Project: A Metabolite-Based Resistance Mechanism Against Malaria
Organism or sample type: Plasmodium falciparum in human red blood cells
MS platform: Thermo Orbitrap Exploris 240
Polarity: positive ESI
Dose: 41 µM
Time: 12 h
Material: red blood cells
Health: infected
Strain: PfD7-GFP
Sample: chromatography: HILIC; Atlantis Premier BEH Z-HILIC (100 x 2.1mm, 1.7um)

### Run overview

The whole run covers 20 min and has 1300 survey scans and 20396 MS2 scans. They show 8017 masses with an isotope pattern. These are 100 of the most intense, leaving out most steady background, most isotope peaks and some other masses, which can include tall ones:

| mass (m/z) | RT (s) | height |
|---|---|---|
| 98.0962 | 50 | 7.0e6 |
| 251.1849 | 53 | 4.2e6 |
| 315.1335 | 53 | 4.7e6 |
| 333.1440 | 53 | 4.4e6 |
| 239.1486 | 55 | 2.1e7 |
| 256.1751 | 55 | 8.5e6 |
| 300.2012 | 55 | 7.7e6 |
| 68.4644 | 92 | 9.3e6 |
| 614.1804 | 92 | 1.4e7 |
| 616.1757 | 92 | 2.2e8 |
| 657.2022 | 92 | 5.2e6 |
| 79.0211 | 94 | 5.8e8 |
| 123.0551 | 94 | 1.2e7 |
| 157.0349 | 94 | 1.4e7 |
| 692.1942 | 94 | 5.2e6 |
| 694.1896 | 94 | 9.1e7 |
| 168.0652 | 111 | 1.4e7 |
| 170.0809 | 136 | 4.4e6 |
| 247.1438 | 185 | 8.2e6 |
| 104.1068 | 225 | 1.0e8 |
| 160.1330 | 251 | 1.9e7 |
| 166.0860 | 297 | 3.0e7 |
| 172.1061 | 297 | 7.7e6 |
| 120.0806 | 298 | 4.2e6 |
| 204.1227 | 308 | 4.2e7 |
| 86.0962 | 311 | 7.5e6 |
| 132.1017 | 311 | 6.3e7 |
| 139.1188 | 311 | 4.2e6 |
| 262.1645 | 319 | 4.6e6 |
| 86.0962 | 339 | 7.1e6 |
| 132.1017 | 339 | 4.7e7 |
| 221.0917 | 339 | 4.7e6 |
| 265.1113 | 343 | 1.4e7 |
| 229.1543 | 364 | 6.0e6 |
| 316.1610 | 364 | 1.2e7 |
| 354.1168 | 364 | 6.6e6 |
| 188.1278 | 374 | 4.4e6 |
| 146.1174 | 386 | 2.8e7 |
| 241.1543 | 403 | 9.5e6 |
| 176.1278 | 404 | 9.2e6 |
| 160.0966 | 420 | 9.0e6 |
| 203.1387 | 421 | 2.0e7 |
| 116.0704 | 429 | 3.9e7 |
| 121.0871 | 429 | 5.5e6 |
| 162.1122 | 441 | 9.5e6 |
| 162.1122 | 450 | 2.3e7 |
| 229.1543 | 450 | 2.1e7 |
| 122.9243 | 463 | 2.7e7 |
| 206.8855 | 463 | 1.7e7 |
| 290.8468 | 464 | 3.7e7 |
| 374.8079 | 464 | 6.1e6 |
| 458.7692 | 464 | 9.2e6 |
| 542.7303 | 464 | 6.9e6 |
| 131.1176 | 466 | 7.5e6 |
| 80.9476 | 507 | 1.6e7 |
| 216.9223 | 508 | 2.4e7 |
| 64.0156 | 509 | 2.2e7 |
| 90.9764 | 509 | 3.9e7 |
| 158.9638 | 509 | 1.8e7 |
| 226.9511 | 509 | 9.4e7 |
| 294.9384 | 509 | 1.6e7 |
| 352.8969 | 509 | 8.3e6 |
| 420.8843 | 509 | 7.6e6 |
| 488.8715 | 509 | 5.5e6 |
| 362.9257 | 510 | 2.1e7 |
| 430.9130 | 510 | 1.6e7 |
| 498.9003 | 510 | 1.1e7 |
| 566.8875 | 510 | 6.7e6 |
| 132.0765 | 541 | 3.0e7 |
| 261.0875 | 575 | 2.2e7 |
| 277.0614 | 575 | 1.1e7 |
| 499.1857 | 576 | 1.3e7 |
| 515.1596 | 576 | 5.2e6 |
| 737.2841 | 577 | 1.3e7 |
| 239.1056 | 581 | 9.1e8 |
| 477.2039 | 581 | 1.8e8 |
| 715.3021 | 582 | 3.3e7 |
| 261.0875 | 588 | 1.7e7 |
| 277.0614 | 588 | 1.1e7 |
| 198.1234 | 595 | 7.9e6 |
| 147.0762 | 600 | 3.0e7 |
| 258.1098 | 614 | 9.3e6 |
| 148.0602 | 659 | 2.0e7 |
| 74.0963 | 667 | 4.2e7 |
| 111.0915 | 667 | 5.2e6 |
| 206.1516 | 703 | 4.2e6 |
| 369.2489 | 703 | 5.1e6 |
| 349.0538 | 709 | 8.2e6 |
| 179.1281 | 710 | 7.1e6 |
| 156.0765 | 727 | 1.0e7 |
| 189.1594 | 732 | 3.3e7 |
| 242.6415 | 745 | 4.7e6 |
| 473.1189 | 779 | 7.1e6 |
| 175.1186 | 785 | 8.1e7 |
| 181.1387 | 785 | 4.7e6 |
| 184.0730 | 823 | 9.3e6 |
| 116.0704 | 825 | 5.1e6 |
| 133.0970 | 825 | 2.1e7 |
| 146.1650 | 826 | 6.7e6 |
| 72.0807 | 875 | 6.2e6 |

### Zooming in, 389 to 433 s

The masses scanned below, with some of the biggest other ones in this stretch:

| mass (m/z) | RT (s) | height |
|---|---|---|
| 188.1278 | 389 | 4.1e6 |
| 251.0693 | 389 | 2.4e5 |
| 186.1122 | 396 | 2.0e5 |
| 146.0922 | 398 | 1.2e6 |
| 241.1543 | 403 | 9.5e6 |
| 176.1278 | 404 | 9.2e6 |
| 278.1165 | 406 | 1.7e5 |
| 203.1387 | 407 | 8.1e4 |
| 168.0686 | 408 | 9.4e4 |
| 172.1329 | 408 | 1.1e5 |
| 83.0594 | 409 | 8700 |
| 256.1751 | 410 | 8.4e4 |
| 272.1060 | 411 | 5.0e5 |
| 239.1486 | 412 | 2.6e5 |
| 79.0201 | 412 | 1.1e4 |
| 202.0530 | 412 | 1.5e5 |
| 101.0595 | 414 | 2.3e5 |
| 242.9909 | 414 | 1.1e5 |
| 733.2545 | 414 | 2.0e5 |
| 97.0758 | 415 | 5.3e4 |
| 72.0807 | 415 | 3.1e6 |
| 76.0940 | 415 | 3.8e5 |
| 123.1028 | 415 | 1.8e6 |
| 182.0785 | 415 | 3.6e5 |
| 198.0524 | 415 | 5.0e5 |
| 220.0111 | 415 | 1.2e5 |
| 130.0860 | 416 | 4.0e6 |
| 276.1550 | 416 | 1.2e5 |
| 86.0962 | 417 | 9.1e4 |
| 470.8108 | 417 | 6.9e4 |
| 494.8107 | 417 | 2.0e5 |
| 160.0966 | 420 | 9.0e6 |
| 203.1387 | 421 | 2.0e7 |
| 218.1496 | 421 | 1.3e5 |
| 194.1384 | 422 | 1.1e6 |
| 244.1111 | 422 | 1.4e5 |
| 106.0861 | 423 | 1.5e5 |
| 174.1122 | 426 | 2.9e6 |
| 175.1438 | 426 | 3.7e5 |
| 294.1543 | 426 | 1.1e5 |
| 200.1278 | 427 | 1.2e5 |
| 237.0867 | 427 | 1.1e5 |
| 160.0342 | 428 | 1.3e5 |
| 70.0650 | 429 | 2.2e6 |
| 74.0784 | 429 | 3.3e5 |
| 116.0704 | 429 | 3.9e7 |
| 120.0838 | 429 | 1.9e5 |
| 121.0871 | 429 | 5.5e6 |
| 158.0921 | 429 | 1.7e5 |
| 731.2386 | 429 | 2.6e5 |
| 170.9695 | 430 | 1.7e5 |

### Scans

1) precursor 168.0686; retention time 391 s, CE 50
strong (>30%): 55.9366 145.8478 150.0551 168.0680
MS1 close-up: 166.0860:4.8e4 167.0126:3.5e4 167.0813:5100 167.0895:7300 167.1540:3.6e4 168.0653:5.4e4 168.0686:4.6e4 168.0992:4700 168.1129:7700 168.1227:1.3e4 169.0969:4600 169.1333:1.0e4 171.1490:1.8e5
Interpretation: Ion formula C5H14NO3S+; adduct and structure open. A better scan would help confirm this. The spectrum may be mixed.

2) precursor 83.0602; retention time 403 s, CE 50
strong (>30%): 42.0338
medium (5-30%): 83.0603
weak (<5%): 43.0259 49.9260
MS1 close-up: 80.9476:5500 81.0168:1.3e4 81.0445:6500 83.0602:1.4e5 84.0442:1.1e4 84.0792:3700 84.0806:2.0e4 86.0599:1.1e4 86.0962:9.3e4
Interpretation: Ion formula C4H7N2+; adduct and structure open. Confidence 1.00.
Fragment ions: 83.0603 = C4H7N2+ (precursor); 42.0338 = C2H4N+ (loss of C2H3N)

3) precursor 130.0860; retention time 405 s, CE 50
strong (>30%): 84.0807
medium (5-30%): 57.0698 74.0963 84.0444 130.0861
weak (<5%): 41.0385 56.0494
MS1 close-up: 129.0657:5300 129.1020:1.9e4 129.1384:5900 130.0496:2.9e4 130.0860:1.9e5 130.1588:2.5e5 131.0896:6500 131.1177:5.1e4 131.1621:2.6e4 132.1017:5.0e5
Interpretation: C6H12NO2+; most likely C6H11NO2 as [M+H]+. No structure assigned. Confidence 1.00. Likely class: Carboxylic acids and derivatives.
Fragment ions: 130.0861 = C6H12NO2+ (precursor); 84.0807 = C5H10N+ (loss of CH2O2); 84.0444 = C4H6NO+ (loss of C2H6O); 74.0963 = C4H12N+ (loss of C2O2); 57.0698 = C4H9+ (loss of C2H3NO2); 56.0494 = C3H6N+ (loss of C3H6O2)

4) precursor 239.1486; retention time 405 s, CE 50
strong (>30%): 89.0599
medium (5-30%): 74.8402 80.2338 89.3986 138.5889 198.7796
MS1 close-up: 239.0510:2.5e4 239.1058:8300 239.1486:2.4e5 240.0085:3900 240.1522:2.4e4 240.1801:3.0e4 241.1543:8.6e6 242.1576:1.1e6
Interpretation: Ion formula C10H23O6+; adduct and structure open. A better scan would help confirm this. Some main peaks are unassigned, so the spectrum may be mixed.

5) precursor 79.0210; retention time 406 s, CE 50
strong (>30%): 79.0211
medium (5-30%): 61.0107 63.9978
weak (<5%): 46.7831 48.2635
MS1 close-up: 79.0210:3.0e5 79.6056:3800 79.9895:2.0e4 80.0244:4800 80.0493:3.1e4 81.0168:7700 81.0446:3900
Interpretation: Dimethyl sulfoxide, C[S+](C)[O-]; C2H6OS, [M+H]+. No standard was run. Confidence 0.90.
Candidates for C2H6OS [M+H]+, with the chance of each: 90% Dimethyl sulfoxide, C[S+](C)[O-]; 10% not listed
Fragment ions: 79.0211 = C2H7OS+ (precursor); 61.0107 = C2H5S+ (loss of H2O)

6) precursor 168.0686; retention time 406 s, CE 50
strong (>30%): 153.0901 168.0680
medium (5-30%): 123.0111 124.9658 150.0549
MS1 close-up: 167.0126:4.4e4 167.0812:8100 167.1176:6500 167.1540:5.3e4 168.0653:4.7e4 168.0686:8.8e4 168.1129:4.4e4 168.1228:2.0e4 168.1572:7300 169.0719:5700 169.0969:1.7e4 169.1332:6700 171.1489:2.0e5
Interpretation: Tentative composition C5H14NO3S+. A better scan would help confirm this. The spectrum may be mixed.

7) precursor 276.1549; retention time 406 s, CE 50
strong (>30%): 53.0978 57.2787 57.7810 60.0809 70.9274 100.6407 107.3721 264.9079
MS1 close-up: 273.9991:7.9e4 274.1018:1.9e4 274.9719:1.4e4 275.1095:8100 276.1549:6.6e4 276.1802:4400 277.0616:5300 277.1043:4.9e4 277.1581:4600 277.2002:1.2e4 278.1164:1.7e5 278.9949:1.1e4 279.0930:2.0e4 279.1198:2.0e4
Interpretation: Tentative composition C11H22N3O5+. A better scan would help confirm this. Some main peaks are unassigned, so the spectrum may be mixed.

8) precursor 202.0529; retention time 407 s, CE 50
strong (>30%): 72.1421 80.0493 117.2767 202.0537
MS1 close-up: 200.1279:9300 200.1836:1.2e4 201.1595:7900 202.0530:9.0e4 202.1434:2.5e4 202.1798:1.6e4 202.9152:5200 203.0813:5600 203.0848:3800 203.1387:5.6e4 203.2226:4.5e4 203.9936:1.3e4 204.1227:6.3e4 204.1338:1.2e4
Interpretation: Ion formula C8H12NO3S+; adduct and structure open. A better scan would help confirm this. Confidence 0.98.
Candidates for C8H11NO3S [M+H]+, with the chance of each: 13% 3-pyridin-1-ium-1-ylpropane-1-sulfonic acid, O=S(=O)([O-])CCC[n+]1ccccc1; 87% not listed
Fragment ions: 202.0537 = C8H12NO3S+ (precursor); 80.0493 = C5H6N+

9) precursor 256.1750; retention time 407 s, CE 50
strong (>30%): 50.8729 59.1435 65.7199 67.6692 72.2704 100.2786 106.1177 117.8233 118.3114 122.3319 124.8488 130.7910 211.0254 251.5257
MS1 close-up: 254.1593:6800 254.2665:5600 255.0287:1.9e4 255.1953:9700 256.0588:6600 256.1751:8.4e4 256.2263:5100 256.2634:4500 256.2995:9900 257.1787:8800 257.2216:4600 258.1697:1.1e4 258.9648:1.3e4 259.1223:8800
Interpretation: Ion formula C10H26NO6+; adduct and structure open. Another ion of the same compound would help confirm this. Some main peaks are unassigned, so the spectrum may be mixed.

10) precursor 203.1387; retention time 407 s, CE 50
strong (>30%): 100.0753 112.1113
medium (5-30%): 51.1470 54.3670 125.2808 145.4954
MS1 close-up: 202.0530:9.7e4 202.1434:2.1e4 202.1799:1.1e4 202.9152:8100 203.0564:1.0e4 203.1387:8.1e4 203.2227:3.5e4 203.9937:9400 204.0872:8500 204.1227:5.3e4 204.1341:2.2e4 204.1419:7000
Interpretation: Ion formula C9H19N2O3+; adduct and structure open. A better scan would help confirm this. Confidence 0.97.
Fragment ions: 112.1113 = C7H14N+ (loss of C2H5NO3); 100.0753 = C5H10NO+

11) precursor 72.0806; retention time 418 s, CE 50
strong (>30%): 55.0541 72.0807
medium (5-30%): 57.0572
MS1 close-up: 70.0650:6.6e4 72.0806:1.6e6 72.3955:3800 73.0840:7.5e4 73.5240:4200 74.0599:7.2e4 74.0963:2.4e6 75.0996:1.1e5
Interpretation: Ion formula C4H10N+; adduct and structure open. Confidence 1.00.
Fragment ions: 72.0807 = C4H10N+ (precursor); 55.0541 = C4H7+ (loss of NH3)

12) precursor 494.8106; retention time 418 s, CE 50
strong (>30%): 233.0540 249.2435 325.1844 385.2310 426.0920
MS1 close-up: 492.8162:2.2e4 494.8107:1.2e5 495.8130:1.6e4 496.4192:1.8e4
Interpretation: Reads as inorganic or metal-containing ion. A better scan would help confirm this. Confidence 0.78.

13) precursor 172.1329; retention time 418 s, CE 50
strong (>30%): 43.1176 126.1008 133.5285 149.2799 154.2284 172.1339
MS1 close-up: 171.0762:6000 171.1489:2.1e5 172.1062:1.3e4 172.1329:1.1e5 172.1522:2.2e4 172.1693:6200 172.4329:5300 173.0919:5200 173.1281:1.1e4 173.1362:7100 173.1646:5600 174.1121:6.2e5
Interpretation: Ion formula C9H18NO2+; adduct and structure open. A better scan would help confirm this. Some main peaks are unassigned, so the spectrum may be mixed.

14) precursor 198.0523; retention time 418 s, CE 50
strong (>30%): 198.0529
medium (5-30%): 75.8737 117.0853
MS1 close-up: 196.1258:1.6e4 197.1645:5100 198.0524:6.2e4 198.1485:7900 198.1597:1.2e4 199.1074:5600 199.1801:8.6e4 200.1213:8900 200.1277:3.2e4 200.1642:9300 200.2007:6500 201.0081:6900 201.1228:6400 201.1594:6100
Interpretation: Ion formula C7H13KNO3+; adduct and structure open. Another ion of the same compound would help confirm this.

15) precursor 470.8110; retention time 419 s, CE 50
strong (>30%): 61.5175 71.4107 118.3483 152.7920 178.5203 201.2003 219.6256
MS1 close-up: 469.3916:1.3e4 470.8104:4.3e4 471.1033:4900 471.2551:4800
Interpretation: Reads as inorganic or metal-containing ion. A better scan would help confirm this. Confidence 0.78.

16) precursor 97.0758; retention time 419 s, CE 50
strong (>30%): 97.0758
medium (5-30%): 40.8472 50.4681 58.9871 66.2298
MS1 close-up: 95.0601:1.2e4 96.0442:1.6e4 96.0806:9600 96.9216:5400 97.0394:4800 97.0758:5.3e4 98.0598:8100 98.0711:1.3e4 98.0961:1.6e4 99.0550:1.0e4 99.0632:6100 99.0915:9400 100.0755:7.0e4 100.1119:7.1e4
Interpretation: Ion formula C5H9N2+; adduct and structure open. A better scan would help confirm this.

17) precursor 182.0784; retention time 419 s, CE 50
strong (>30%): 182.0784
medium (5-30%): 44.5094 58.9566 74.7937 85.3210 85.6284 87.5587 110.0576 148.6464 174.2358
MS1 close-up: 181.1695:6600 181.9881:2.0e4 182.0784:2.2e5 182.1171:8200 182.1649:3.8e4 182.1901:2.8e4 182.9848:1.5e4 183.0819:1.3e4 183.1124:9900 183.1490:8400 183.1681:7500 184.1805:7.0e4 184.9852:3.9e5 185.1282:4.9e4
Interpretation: Tentative composition C7H13NNaO3+.

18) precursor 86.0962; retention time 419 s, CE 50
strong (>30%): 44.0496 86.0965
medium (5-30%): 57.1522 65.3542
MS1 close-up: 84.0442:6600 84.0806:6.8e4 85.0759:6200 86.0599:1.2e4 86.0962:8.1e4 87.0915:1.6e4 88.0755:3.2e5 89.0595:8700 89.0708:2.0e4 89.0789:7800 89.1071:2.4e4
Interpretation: Ion formula C5H12N+; adduct and structure open. A better scan would help confirm this.

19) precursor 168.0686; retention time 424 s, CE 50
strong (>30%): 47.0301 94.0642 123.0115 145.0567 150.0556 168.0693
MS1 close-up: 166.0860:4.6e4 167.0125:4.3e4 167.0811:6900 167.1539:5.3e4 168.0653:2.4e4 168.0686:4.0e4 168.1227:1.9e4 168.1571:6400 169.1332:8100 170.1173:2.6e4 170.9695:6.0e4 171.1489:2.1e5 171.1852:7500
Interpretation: Ion formula C5H14NO3S+; adduct and structure open. A better scan would help confirm this. The spectrum may be mixed.

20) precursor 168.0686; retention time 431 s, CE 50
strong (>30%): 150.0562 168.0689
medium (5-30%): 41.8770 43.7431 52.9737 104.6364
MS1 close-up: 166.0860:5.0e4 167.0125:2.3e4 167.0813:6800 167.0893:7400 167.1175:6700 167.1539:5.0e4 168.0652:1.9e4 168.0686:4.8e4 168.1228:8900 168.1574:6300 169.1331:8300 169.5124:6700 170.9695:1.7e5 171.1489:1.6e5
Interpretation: Ion formula C5H14NO3S+; adduct and structure open. A better scan would help confirm this.

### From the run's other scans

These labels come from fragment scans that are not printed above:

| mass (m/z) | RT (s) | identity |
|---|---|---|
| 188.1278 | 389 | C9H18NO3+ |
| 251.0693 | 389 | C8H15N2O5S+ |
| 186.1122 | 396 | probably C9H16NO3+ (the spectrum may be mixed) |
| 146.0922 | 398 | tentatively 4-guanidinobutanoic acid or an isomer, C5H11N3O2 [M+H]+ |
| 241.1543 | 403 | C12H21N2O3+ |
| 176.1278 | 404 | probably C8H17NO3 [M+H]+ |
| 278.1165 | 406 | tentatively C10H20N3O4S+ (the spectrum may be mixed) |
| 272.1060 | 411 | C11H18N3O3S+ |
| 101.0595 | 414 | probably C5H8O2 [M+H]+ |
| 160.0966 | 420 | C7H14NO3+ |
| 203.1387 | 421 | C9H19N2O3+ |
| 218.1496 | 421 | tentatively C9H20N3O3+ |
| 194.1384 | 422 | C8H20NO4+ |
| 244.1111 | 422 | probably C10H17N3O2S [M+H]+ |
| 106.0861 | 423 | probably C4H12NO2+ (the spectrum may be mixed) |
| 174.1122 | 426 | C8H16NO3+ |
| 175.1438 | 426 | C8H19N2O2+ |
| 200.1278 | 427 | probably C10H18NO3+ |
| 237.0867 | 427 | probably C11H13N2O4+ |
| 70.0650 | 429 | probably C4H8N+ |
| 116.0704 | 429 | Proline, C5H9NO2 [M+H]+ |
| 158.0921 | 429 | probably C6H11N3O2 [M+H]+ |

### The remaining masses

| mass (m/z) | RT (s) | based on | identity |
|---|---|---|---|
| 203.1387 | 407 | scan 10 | probably C9H19N2O3+ |
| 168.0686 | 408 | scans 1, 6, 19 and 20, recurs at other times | probably C5H14NO3S+ (the spectrum may be mixed) (perhaps background, or a peak's tail) |
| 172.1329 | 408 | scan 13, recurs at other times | probably C9H18NO2+ (the spectrum may be mixed) (perhaps background, or a peak's tail) |
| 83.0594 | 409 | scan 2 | C4H7N2+ |
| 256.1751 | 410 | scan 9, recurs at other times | probably C10H26NO6+ (the spectrum may be mixed) (perhaps background, or a peak's tail) |
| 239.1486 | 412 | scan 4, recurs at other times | probably C10H23O6+ (the spectrum may be mixed) (perhaps background, or a peak's tail) |
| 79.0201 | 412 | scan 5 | Dimethyl sulfoxide, C2H6OS [M+H]+, usually a lab contaminant |
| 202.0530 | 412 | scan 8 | probably C8H12NO3S+ |
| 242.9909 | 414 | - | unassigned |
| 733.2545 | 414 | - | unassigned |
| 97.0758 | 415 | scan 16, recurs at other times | probably C5H9N2+ (perhaps background, or a peak's tail) |
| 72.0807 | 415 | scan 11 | C4H10N+ |
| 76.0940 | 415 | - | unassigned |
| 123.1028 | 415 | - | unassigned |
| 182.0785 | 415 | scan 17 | tentatively C7H13NNaO3+ |
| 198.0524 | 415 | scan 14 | probably C7H13KNO3+ |
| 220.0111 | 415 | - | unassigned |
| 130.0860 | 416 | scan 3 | probably C6H11NO2 [M+H]+ |
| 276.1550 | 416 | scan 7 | tentatively C11H22N3O5+ (the spectrum may be mixed) |
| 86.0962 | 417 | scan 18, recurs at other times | probably C5H12N+ (perhaps background, or a peak's tail) |
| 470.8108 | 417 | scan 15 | probably an inorganic or metal-containing ion |
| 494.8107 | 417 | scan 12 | probably an inorganic or metal-containing ion |
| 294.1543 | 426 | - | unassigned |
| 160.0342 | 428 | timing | probably [M+2Na-H]+ of the molecule that gives 116.0704 (Proline) |
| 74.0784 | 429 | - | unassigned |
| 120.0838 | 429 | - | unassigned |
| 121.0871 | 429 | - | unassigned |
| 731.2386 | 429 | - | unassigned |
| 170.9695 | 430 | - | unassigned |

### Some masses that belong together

- At 429 s, 2 masses probably come from one molecule, Proline (C5H9NO2): 116.0704 [M+H]+ and 160.0342 [M+2Na-H]+.